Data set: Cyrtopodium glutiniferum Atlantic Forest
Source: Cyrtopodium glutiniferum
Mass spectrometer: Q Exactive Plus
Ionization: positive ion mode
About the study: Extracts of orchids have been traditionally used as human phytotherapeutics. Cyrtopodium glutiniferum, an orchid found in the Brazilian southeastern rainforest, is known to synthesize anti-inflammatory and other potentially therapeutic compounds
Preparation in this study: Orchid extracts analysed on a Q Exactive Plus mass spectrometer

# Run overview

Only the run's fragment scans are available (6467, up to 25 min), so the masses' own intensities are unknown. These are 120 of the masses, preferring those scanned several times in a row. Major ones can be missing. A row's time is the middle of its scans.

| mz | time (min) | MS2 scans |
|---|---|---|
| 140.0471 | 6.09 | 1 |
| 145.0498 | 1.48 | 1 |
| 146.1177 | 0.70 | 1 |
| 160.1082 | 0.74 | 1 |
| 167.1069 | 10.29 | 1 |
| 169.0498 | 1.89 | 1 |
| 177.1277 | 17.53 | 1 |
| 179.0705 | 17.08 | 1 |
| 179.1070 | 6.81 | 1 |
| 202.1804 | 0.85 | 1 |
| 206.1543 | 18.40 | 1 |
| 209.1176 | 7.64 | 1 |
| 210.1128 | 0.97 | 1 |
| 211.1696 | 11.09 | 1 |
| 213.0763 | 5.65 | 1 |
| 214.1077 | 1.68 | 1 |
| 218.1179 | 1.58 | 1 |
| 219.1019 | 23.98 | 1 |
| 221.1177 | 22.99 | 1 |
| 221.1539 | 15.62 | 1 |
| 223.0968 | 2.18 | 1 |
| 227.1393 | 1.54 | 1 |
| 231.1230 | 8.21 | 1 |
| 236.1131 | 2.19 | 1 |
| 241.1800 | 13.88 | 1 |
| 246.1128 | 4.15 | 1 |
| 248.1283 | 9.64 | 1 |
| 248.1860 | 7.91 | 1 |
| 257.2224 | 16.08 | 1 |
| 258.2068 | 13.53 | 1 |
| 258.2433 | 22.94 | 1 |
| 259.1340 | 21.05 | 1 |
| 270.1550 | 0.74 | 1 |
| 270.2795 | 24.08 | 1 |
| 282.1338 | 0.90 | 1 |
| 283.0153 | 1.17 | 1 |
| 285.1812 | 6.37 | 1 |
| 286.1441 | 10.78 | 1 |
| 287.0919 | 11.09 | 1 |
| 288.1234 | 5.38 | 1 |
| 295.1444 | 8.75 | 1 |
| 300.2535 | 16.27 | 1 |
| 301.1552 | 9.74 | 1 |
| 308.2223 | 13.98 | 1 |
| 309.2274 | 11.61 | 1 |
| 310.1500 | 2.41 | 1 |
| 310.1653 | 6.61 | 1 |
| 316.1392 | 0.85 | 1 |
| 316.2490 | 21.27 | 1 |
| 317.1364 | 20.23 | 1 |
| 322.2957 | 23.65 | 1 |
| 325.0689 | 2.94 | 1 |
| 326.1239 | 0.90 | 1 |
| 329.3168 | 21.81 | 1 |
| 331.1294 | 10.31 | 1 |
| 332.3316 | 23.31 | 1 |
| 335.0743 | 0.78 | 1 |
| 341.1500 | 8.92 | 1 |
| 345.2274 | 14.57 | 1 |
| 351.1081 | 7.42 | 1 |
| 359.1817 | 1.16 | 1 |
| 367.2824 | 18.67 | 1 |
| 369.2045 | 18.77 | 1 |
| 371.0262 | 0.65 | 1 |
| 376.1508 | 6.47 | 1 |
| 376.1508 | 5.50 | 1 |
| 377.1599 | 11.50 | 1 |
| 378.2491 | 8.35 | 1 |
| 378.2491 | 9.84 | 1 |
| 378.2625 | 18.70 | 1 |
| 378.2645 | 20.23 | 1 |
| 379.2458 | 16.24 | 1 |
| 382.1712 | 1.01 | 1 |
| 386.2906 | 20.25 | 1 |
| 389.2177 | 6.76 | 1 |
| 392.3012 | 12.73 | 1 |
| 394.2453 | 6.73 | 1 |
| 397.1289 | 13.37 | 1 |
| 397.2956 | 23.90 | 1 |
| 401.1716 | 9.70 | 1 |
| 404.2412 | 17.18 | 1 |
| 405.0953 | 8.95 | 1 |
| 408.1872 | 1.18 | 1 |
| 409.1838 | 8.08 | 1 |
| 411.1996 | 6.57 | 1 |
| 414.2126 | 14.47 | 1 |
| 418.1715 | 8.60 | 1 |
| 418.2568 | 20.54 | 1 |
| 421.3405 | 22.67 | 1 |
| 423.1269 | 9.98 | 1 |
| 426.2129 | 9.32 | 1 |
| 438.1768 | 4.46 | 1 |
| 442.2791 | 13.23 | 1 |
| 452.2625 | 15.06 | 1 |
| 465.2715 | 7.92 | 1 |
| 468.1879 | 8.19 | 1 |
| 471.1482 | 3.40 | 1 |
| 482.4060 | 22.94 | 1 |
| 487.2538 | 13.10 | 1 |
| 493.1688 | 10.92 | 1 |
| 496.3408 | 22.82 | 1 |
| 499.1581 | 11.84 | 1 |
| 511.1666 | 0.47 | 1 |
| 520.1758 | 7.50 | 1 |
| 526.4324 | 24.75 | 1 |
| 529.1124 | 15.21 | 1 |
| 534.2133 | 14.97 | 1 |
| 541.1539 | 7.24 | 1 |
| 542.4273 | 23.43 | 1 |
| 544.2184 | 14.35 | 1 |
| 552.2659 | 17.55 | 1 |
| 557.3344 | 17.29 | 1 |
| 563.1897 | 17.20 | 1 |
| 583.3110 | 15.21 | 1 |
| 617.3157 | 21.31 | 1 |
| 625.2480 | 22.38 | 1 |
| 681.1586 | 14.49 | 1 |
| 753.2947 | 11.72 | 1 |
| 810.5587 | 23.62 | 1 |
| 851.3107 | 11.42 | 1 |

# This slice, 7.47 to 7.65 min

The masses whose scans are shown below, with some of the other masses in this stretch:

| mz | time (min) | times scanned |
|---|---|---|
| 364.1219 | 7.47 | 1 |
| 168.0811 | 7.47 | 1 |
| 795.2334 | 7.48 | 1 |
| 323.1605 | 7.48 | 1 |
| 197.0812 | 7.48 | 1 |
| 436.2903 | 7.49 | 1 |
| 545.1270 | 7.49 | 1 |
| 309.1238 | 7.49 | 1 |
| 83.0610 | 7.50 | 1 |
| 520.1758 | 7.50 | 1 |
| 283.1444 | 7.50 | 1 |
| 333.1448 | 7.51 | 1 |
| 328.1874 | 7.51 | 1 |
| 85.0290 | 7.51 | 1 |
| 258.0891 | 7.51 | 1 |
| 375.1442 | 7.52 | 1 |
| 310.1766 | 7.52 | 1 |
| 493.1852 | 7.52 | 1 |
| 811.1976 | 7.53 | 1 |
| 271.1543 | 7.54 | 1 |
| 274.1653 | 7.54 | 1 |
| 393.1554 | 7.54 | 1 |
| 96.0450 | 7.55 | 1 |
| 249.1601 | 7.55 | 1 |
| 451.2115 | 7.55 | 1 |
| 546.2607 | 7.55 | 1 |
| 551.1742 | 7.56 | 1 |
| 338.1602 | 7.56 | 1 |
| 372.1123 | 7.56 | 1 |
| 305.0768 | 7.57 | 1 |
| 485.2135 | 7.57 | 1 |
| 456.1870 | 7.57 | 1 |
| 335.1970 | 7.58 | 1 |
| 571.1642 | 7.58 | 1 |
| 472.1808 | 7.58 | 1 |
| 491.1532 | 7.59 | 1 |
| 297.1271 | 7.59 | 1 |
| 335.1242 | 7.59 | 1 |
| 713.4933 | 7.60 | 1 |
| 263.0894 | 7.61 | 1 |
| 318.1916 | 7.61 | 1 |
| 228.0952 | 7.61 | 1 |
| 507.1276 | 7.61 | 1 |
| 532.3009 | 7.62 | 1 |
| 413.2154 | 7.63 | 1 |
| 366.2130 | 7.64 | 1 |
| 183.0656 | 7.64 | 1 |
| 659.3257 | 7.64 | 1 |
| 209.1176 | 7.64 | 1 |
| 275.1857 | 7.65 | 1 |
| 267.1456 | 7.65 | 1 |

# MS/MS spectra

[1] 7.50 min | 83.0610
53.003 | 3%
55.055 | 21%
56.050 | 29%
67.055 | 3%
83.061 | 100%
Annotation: Tentative composition C4H7N2+.
Possible structures for C4H6N2 [M+H]+ (probability): 9% Fomepizole, Cc1cn[nH]c1; 7% 4-methylimidazole, Cc1cnc[nH]1; 5% 1-Methylimidazole, Cn1ccnc1; 4% 2-Methylimidazole, Cc1ncc[nH]1; 75% other
Peaks: 56.050: C3H6N+ loss of HCN; 83.061: precursor

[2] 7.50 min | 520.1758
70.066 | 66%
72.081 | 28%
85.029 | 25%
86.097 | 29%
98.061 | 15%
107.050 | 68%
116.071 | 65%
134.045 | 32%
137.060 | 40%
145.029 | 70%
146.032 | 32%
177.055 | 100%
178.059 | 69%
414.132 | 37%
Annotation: Small ions: 116.071 C5H10NO2+, 107.050 C7H7O+, 98.061 C5H8NO+, 86.097 C5H12N+, 85.029 C4H5O2+, 72.081 C4H10N+.

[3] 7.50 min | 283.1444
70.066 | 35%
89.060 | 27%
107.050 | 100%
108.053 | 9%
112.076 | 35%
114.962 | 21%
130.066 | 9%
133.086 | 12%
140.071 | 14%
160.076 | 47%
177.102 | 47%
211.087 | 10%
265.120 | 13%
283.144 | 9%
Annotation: Ion C17H19N2O2+, likely [M+H]+ of C17H18N2O2; structure open.
Possible structures for C17H18N2O2 [M+H]+ (probability): 14% Oc1ccc(CNCCc2c[nH]c3ccc(O)cc23)cc1 (in silico); 86% other
Peaks: 70.066: C4H8N+; 107.050: C7H7O+ loss of C10H12N2O; 112.076: C6H10NO+ loss of C11H9NO; 130.066: C9H8N+ loss of C8H11NO2; 140.071: C7H10NO2+ loss of C10H9N; 160.076: C10H10NO+ loss of C7H9NO; 177.102: C10H13N2O+ loss of C7H6O; 211.087: C13H11N2O+ loss of C4H8O; 283.144: precursor

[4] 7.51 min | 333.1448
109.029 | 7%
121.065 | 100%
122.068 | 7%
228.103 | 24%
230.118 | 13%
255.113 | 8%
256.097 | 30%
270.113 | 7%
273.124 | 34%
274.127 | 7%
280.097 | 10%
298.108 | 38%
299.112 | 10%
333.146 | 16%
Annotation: Tentative composition C17H21N2O5+.
Peaks: 109.029: C6H5O2+; 121.065: C8H9O+; 228.103: C14H14NO2+ loss of C3H7NO3; 230.118: C14H16NO2+ loss of C3H5NO3; 255.113: C15H15N2O2+ loss of C2H6O3; 256.097: C15H14NO3+ loss of C2H7NO2; 273.124: C15H17N2O3+ loss of C2H4O2; 280.097: C17H14NO3+ loss of 2 H2O + NH3; 298.108: C17H16NO4+ loss of H2O + NH3; 333.146: precursor

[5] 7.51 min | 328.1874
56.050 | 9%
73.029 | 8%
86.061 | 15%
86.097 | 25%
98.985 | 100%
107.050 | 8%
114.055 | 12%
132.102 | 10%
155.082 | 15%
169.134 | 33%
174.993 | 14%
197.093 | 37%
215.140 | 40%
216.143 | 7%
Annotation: Tentative composition C15H26N3O5+. Another ion of the same compound would help confirm this.
Peaks: 56.050: C3H6N+; 73.029: C3H5O2+; 86.061: C4H8NO+; 86.097: C5H12N+; 107.050: C7H7O+; 114.055: C5H8NO2+; 132.102: C6H14NO2+ loss of C9H12N2O3; 155.082: C7H11N2O2+ loss of C8H15NO3; 169.134: C9H17N2O+ loss of C6H9NO4; 197.093: C9H13N2O3+ loss of C6H13NO2; 215.140: C10H19N2O3+ loss of C5H7NO2

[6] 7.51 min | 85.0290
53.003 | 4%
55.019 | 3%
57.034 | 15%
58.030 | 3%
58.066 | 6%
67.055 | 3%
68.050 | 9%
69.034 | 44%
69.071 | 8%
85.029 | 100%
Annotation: Tentative composition C4H5O2+.

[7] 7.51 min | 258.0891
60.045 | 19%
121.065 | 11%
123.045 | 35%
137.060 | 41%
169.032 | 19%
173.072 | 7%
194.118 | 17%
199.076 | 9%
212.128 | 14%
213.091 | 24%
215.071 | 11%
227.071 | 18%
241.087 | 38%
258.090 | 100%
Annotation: Candidate ion formulas, none certain: C11H17NO4P+ 0.59. Top candidate: [M+H]+ of C11H16NO4P. Assuming C11H17NO4P+: assigned product ions: 121.065 C8H9O+, 60.045 C2H6NO+.

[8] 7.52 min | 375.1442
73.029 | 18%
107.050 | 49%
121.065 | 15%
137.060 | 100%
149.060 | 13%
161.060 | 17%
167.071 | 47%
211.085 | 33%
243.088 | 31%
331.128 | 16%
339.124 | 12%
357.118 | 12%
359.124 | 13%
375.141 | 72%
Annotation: Precursor loses 2 H2O to 339.124. Small ions: 121.065 C8H9O+, 107.050 C7H7O+.

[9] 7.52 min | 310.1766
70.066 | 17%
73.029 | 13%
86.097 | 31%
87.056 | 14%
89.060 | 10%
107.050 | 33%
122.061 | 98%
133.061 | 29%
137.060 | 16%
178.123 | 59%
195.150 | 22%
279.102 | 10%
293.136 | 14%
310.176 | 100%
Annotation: Ion C15H24N3O4+, likely [M+H]+ of C15H23N3O4; structure open.
Peaks: 70.066: C4H8N+; 73.029: C3H5O2+; 86.097: C5H12N+; 87.056: C3H7N2O+; 107.050: C7H7O+; 122.061: C7H8NO+ loss of C8H16N2O3; 133.061: C4H9N2O3+ loss of C11H15NO; 137.060: C8H9O2+ loss of C7H15N3O2; 178.123: C11H16NO+ loss of C4H8N2O3; 195.150: C11H19N2O+ loss of C4H5NO3; 310.176: precursor

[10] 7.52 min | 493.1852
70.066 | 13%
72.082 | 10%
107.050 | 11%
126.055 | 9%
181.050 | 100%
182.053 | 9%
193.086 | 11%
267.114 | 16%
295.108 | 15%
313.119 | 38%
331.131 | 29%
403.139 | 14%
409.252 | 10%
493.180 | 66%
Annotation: Small ions: 126.055 C6H8NO2+, 107.050 C7H7O+, 72.082 C4H10N+, 70.066 C4H8N+.

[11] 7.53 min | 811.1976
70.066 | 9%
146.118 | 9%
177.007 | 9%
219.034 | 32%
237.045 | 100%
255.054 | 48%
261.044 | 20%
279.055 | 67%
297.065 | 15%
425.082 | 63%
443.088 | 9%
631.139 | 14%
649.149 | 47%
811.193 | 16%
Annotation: Small ions: 70.066 C4H8N+.

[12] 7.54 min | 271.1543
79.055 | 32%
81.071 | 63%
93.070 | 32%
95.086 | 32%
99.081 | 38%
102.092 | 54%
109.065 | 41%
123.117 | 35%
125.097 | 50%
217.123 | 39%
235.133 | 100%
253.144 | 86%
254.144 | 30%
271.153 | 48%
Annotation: Ion C14H23O5+, likely [M+H]+ of C14H22O5; structure open.
Peaks: 79.055: C6H7+ loss of C8H16O5; 81.071: C6H9+ loss of C8H14O5; 93.070: C7H9+ loss of C7H14O5; 95.086: C7H11+ loss of C7H12O5; 99.081: C6H11O+ loss of C8H12O4; 109.065: C7H9O+ loss of C7H14O4; 123.117: C9H15+ loss of C5H8O5; 125.097: C8H13O+ loss of C6H10O4; 217.123: C14H17O2+ loss of 3 H2O; 235.133: C14H19O3+ loss of 2 H2O; 253.144: C14H21O4+ loss of H2O; 271.153: precursor

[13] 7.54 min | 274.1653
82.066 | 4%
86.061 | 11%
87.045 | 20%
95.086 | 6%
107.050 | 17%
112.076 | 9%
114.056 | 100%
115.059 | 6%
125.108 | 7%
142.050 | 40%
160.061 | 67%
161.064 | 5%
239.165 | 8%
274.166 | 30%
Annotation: Ion C13H24NO5+, likely [M+H]+ of C13H23NO5; structure open. Likely class: Carboxylic acids and derivatives.
Possible structures for C13H23NO5 [M+H]+ (probability): 21% CCCCCC(=O)CC(NCCCC(=O)O)C(=O)O (in silico); 79% other
Peaks: 82.066: C5H8N+ loss of C8H16O5; 86.061: C4H8NO+ loss of C9H16O4; 87.045: C4H7O2+ loss of C9H17NO3; 95.086: C7H11+ loss of C6H13NO5; 107.050: C7H7O+; 112.076: C6H10NO+ loss of C7H14O4; 114.056: C5H8NO2+ loss of C8H16O3; 142.050: C6H8NO3+ loss of C7H16O2; 160.061: C6H10NO4+ loss of C7H14O; 274.166: precursor

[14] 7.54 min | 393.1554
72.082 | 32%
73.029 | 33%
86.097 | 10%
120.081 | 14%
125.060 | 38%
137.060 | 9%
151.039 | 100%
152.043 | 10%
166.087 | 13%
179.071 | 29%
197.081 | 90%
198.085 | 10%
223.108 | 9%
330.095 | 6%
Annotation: Possibly a dimer of the ion at 197.081. Small ions: 151.039 C8H7O3+, 125.060 C7H9O2+, 120.081 C8H10N+, 86.097 C5H12N+, 73.029 C3H5O2+, 72.082 C4H10N+.

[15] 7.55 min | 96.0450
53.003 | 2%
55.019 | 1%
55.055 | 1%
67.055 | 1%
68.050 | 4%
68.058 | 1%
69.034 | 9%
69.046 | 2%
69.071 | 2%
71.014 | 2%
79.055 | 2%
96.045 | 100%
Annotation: Precursor loses HCN to 69.034, CO to 68.050.

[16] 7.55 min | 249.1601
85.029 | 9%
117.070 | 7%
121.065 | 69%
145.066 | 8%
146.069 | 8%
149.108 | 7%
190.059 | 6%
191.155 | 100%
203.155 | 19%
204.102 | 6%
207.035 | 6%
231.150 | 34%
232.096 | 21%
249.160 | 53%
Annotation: The ion is C14H21N2O2+.
Peaks: 85.029: C4H5O2+ loss of C10H16N2; 117.070: C9H9+ loss of C5H12N2O2; 121.065: C8H9O+ loss of C6H12N2O; 145.066: C10H9O+ loss of C4H12N2O; 149.108: C9H13N2+ loss of C5H8O2; 191.155: C12H19N2+ loss of C2H2O2; 203.155: C13H19N2+ loss of CH2O2; 204.102: C12H14NO2+ loss of C2H7N; 231.150: C14H19N2O+ loss of H2O; 249.160: precursor

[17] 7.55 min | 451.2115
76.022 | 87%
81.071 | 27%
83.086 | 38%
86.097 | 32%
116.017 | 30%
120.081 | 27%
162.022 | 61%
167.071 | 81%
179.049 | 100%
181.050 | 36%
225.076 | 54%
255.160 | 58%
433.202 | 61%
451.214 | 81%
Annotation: Precursor loses H2O to 433.202. Small ions: 120.081 C8H10N+, 86.097 C5H12N+, 83.086 C6H11+.

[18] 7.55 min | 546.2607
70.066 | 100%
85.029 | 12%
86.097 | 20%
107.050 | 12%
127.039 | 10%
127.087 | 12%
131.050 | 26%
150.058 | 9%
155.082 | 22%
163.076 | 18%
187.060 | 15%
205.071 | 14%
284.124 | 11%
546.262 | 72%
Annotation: Ion C23H40N5O8S+, likely [M+H]+ of C23H39N5O8S; structure open. Likely class: Polypeptides.
Peaks: 70.066: C4H8N+; 85.029: C4H5O2+; 86.097: C5H12N+; 107.050: C7H7O+; 127.039: C6H7O3+; 127.087: C6H11N2O+; 131.050: C9H7O+; 155.082: C7H11N2O2+; 163.076: C10H11O2+; 187.060: C6H9N3O4+•; 205.071: C8H13O6+; 284.124: C18H20OS+•; 546.262: precursor

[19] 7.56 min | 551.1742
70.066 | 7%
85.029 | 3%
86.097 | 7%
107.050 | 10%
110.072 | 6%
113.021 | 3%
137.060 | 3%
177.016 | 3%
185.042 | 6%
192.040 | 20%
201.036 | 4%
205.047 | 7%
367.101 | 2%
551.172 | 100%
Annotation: Small ions: 110.072 C5H8N3+, 86.097 C5H12N+, 85.029 C4H5O2+, 70.066 C4H8N+.

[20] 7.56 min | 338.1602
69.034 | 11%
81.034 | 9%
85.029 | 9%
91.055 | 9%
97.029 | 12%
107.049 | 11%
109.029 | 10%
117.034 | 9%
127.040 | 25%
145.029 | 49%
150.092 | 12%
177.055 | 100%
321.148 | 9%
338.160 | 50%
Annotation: The ion is C17H24NO6+.
Peaks: 69.034: C4H5O+; 81.034: C5H5O+; 85.029: C4H5O2+; 91.055: C7H7+; 97.029: C5H5O2+; 107.049: C7H7O+; 109.029: C6H5O2+; 117.034: C8H5O+; 127.040: C6H7O3+; 145.029: C9H5O2+ loss of C8H19NO4; 150.092: C9H12NO+ loss of C8H12O5; 177.055: C10H9O3+ loss of C7H15NO3; 338.160: precursor

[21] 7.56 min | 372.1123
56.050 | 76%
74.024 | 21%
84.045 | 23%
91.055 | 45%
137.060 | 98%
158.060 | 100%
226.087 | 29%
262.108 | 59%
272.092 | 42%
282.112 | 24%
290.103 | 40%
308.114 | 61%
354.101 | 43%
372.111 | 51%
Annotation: Small ions: 158.060 C10H8NO+, 91.055 C7H7+, 84.045 C4H6NO+, 74.024 C2H4NO2+.

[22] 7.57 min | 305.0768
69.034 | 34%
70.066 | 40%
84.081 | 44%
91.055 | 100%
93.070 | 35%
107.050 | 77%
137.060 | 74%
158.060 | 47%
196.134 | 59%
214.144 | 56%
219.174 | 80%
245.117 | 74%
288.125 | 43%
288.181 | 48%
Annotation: Small ions: 107.050 C7H7O+, 93.070 C7H9+, 91.055 C7H7+, 84.081 C5H10N+, 70.066 C4H8N+, 69.034 C4H5O+.

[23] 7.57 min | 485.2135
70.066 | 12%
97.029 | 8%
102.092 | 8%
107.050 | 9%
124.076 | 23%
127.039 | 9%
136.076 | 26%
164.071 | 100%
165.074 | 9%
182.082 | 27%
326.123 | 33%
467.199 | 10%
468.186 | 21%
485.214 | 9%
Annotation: Small ions: 136.076 C8H10NO+, 127.039 C6H7O3+, 124.076 C7H10NO+, 107.050 C7H7O+, 102.092 C5H12NO+, 97.029 C5H5O2+, 70.066 C4H8N+.

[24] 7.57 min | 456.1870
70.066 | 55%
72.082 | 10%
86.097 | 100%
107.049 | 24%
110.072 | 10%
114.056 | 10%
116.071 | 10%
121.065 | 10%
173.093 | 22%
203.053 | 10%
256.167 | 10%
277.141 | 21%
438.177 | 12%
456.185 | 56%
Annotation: Precursor loses H2O to 438.177. Small ions: 173.093 C7H13N2O3+, 121.065 C8H9O+, 116.071 C5H10NO2+, 114.056 C5H8NO2+, 110.072 C5H8N3+, 107.049 C7H7O+, 86.097 C5H12N+, 72.082 C4H10N+, 70.066 C4H8N+.

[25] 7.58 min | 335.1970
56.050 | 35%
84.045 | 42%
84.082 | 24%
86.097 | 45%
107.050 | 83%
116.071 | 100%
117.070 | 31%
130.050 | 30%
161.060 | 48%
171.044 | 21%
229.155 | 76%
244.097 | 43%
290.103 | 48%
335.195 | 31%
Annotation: Tentative composition C18H27N2O4+. Another ion of the same compound would help confirm this.
Peaks: 56.050: C3H6N+; 84.045: C4H6NO+; 84.082: C5H10N+; 86.097: C5H12N+; 107.050: C7H7O+; 116.071: C5H10NO2+; 117.070: C9H9+; 130.050: C5H8NO3+; 161.060: C10H9O2+ loss of C8H18N2O2; 171.044: C11H7O2+; 229.155: C11H21N2O3+ loss of C7H6O; 335.195: precursor

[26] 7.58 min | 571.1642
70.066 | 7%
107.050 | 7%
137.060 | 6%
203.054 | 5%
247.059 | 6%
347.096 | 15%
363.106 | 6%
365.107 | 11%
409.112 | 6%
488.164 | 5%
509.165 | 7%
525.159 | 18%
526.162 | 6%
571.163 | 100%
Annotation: Precursor loses CH2O2 to 525.159, C6H10O5 to 409.112, C12H20O10 to 247.059. Small ions: 137.060 C8H9O2+, 107.050 C7H7O+, 70.066 C4H8N+.

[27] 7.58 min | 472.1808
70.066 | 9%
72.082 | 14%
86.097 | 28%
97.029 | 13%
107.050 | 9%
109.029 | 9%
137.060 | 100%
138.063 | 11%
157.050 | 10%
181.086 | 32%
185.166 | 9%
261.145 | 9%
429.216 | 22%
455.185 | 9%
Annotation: Ion C21H30NO11+, likely [M+H]+ of C21H29NO11; structure open. A better scan would help confirm this.
Peaks: 70.066: C4H8N+; 72.082: C4H10N+; 86.097: C5H12N+; 97.029: C5H5O2+; 107.050: C7H7O+; 109.029: C6H5O2+; 137.060: C8H9O2+; 157.050: C7H9O4+; 181.086: C10H13O3+

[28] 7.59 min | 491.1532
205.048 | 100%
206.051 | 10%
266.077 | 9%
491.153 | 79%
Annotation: Ion C22H28NaO11+, likely [M+Na]+ of C22H28O11; structure open.
Possible structures for C22H28O11 [M+Na]+ (probability): 19% COc1cc(C(=O)C(CO)Oc2c(OC)cc(C(O)C(O)CO)cc2OC)cc(OC)c1O (in silico); 81% other
Peaks: 205.048: C9H10NaO4+; 491.153: precursor

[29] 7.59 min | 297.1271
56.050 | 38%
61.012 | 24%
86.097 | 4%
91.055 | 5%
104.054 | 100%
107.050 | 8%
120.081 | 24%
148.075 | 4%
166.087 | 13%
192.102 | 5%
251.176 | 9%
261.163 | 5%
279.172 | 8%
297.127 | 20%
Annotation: H-Met-Phe-OH, CSCCC(N)C(=O)NC(Cc1ccccc1)C(=O)O or a close isomer (C14H20N2O3S, [M+H]+). Likely class: Carboxylic acids and derivatives.
Peaks: 56.050: C3H6N+; 61.012: C2H5S+; 86.097: C5H12N+; 91.055: C7H7+; 104.054: C4H10NS+ loss of C10H11NO3; 107.050: C7H7O+ loss of C7H14N2O2S; 120.081: C8H10N+ loss of C6H11NO3S; 148.075: C9H10NO+ loss of C5H11NO2S; 166.087: C9H12NO2+ loss of C5H9NOS; 192.102: C11H14NO2+ loss of C3H7NOS; 297.127: precursor

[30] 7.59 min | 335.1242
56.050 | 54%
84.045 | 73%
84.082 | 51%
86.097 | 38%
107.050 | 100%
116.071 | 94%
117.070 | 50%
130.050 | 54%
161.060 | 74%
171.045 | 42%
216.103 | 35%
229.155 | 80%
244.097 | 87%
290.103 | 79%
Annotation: Ion C16H19N2O6+, likely [M+H]+ of C16H18N2O6; structure open. Likely class: Carboxylic acids and derivatives.
Peaks: 56.050: C3H6N+; 84.045: C4H6NO+; 84.082: C5H10N+; 86.097: C5H12N+; 107.050: C7H7O+; 116.071: C5H10NO2+; 117.070: C9H9+; 130.050: C5H8NO3+; 161.060: C10H9O2+ loss of C6H10N2O4; 171.045: C11H7O2+ loss of C5H12N2O4; 216.103: C13H14NO2+ loss of C3H5NO4; 244.097: C14H14NO3+ loss of C2H5NO3; 290.103: C15H16NO5+ loss of CH3NO

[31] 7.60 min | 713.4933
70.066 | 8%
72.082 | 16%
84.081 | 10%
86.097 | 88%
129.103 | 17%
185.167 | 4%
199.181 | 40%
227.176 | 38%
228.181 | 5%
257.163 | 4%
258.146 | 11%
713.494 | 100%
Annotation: The ion is C34H65N8O8+. Likely class: Carboxylic acids and derivatives.
Peaks: 70.066: C4H8N+; 72.082: C4H10N+; 84.081: C5H10N+; 86.097: C5H12N+; 129.103: C6H13N2O+; 185.167: C10H21N2O+; 199.181: C11H23N2O+; 227.176: C12H23N2O2+; 257.163: C11H21N4O3+; 258.146: C11H20N3O4+; 713.494: precursor

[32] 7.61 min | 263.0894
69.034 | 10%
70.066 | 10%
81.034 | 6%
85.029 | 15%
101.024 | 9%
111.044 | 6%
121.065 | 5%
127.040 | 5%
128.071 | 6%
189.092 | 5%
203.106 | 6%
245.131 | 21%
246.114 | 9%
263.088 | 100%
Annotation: Small ions: 128.071 C6H10NO2+, 127.040 C6H7O3+, 121.065 C8H9O+, 111.044 C6H7O2+, 101.024 C4H5O3+, 85.029 C4H5O2+, 81.034 C5H5O+, 70.066 C4H8N+, 69.034 C4H5O+.

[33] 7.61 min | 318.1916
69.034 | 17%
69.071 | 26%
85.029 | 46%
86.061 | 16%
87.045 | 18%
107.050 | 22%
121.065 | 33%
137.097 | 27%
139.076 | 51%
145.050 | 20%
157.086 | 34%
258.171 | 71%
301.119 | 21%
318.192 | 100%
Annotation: Tentative composition C15H28NO6+.
Peaks: 69.034: C4H5O+; 69.071: C5H9+; 85.029: C4H5O2+; 86.061: C4H8NO+; 87.045: C4H7O2+; 107.050: C7H7O+; 121.065: C8H9O+; 137.097: C9H13O+ loss of C6H15NO5; 139.076: C8H11O2+ loss of C7H17NO4; 145.050: C6H9O4+ loss of C9H19NO2; 157.086: C8H13O3+ loss of C7H15NO3; 258.171: C13H24NO4+ loss of C2H4O2; 318.192: precursor

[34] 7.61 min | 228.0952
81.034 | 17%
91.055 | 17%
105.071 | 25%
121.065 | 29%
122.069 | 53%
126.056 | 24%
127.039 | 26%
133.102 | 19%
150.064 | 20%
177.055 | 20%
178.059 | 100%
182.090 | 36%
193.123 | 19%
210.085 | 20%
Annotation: Precursor loses H2O to 210.085, CH2O2 to 182.090.

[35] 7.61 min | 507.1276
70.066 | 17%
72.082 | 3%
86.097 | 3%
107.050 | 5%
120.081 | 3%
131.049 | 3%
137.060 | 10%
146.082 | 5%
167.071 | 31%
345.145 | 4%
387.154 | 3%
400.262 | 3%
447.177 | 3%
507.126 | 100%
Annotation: Elutes with scan 28, and the two masses fit one molecule, C22H28O11, as [M+Na]+ there and [M+K]+ here. From this scan alone: Small ions: 146.082 C6H12NO3+, 131.049 C9H7O+, 120.081 C8H10N+, 107.050 C7H7O+, 86.097 C5H12N+, 72.082 C4H10N+, 70.066 C4H8N+.

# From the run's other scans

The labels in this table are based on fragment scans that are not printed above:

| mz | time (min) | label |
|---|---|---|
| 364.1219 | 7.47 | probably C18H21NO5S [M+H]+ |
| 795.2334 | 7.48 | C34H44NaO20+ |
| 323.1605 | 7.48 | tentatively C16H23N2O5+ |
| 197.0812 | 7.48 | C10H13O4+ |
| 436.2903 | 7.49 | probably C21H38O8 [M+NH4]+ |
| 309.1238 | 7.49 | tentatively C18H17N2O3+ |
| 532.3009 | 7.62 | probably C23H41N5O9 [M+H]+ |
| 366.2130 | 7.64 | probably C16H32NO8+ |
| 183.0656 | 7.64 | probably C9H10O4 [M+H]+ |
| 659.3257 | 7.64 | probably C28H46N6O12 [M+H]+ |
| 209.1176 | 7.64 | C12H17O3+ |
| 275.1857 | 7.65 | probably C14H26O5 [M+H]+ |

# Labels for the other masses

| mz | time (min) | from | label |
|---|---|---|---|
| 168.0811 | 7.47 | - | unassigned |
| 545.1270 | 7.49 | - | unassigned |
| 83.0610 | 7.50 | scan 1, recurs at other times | tentatively C4H7N2+ (perhaps background, or a peak's tail) |
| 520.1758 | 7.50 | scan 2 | unassigned |
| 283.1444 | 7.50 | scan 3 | probably C17H18N2O2 [M+H]+ |
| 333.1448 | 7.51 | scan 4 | tentatively C17H21N2O5+ |
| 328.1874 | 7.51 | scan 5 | tentatively C15H26N3O5+ |
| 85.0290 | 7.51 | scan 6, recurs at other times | tentatively C4H5O2+ (perhaps background, or a peak's tail) |
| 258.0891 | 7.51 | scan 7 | unassigned |
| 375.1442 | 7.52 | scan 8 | unassigned |
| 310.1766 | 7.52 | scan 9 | probably C15H23N3O4 [M+H]+ |
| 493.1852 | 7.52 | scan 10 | unassigned |
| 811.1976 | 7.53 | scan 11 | unassigned |
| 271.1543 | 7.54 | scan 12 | probably C14H22O5 [M+H]+ |
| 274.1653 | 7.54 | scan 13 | probably C13H23NO5 [M+H]+ |
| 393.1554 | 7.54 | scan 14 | unassigned |
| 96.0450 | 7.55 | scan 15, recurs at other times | unassigned (perhaps background, or a peak's tail) |
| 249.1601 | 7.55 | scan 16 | C14H21N2O2+ |
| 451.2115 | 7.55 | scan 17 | unassigned |
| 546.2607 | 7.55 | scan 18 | probably C23H39N5O8S [M+H]+ |
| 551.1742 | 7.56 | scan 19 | unassigned |
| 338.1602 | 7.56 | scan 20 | C17H24NO6+ |
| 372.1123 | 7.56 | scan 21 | unassigned |
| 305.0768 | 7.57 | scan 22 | unassigned |
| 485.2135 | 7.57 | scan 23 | unassigned |
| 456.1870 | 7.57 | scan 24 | unassigned |
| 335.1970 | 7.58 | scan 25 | tentatively C18H27N2O4+ |
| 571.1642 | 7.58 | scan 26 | unassigned |
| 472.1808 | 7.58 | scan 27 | probably C21H29NO11 [M+H]+ |
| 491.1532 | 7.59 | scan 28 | probably C22H28O11 [M+Na]+ |
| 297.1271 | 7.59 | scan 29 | H-Met-Phe-OH or an isomer, C14H20N2O3S [M+H]+ |
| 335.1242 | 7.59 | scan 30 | probably C16H18N2O6 [M+H]+ |
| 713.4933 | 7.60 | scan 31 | C34H65N8O8+ |
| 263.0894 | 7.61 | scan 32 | unassigned |
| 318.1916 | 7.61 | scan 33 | tentatively C15H28NO6+ |
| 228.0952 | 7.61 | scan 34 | unassigned |
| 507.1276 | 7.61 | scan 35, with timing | probably [M+K]+ of the molecule that gives 491.1532 (C22H28O11) |
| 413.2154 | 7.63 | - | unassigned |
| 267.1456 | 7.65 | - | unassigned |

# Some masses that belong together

- At 7.59 min, 2 masses probably come from one molecule, C22H28O11: 491.1532 [M+Na]+ and 507.1276 [M+K]+.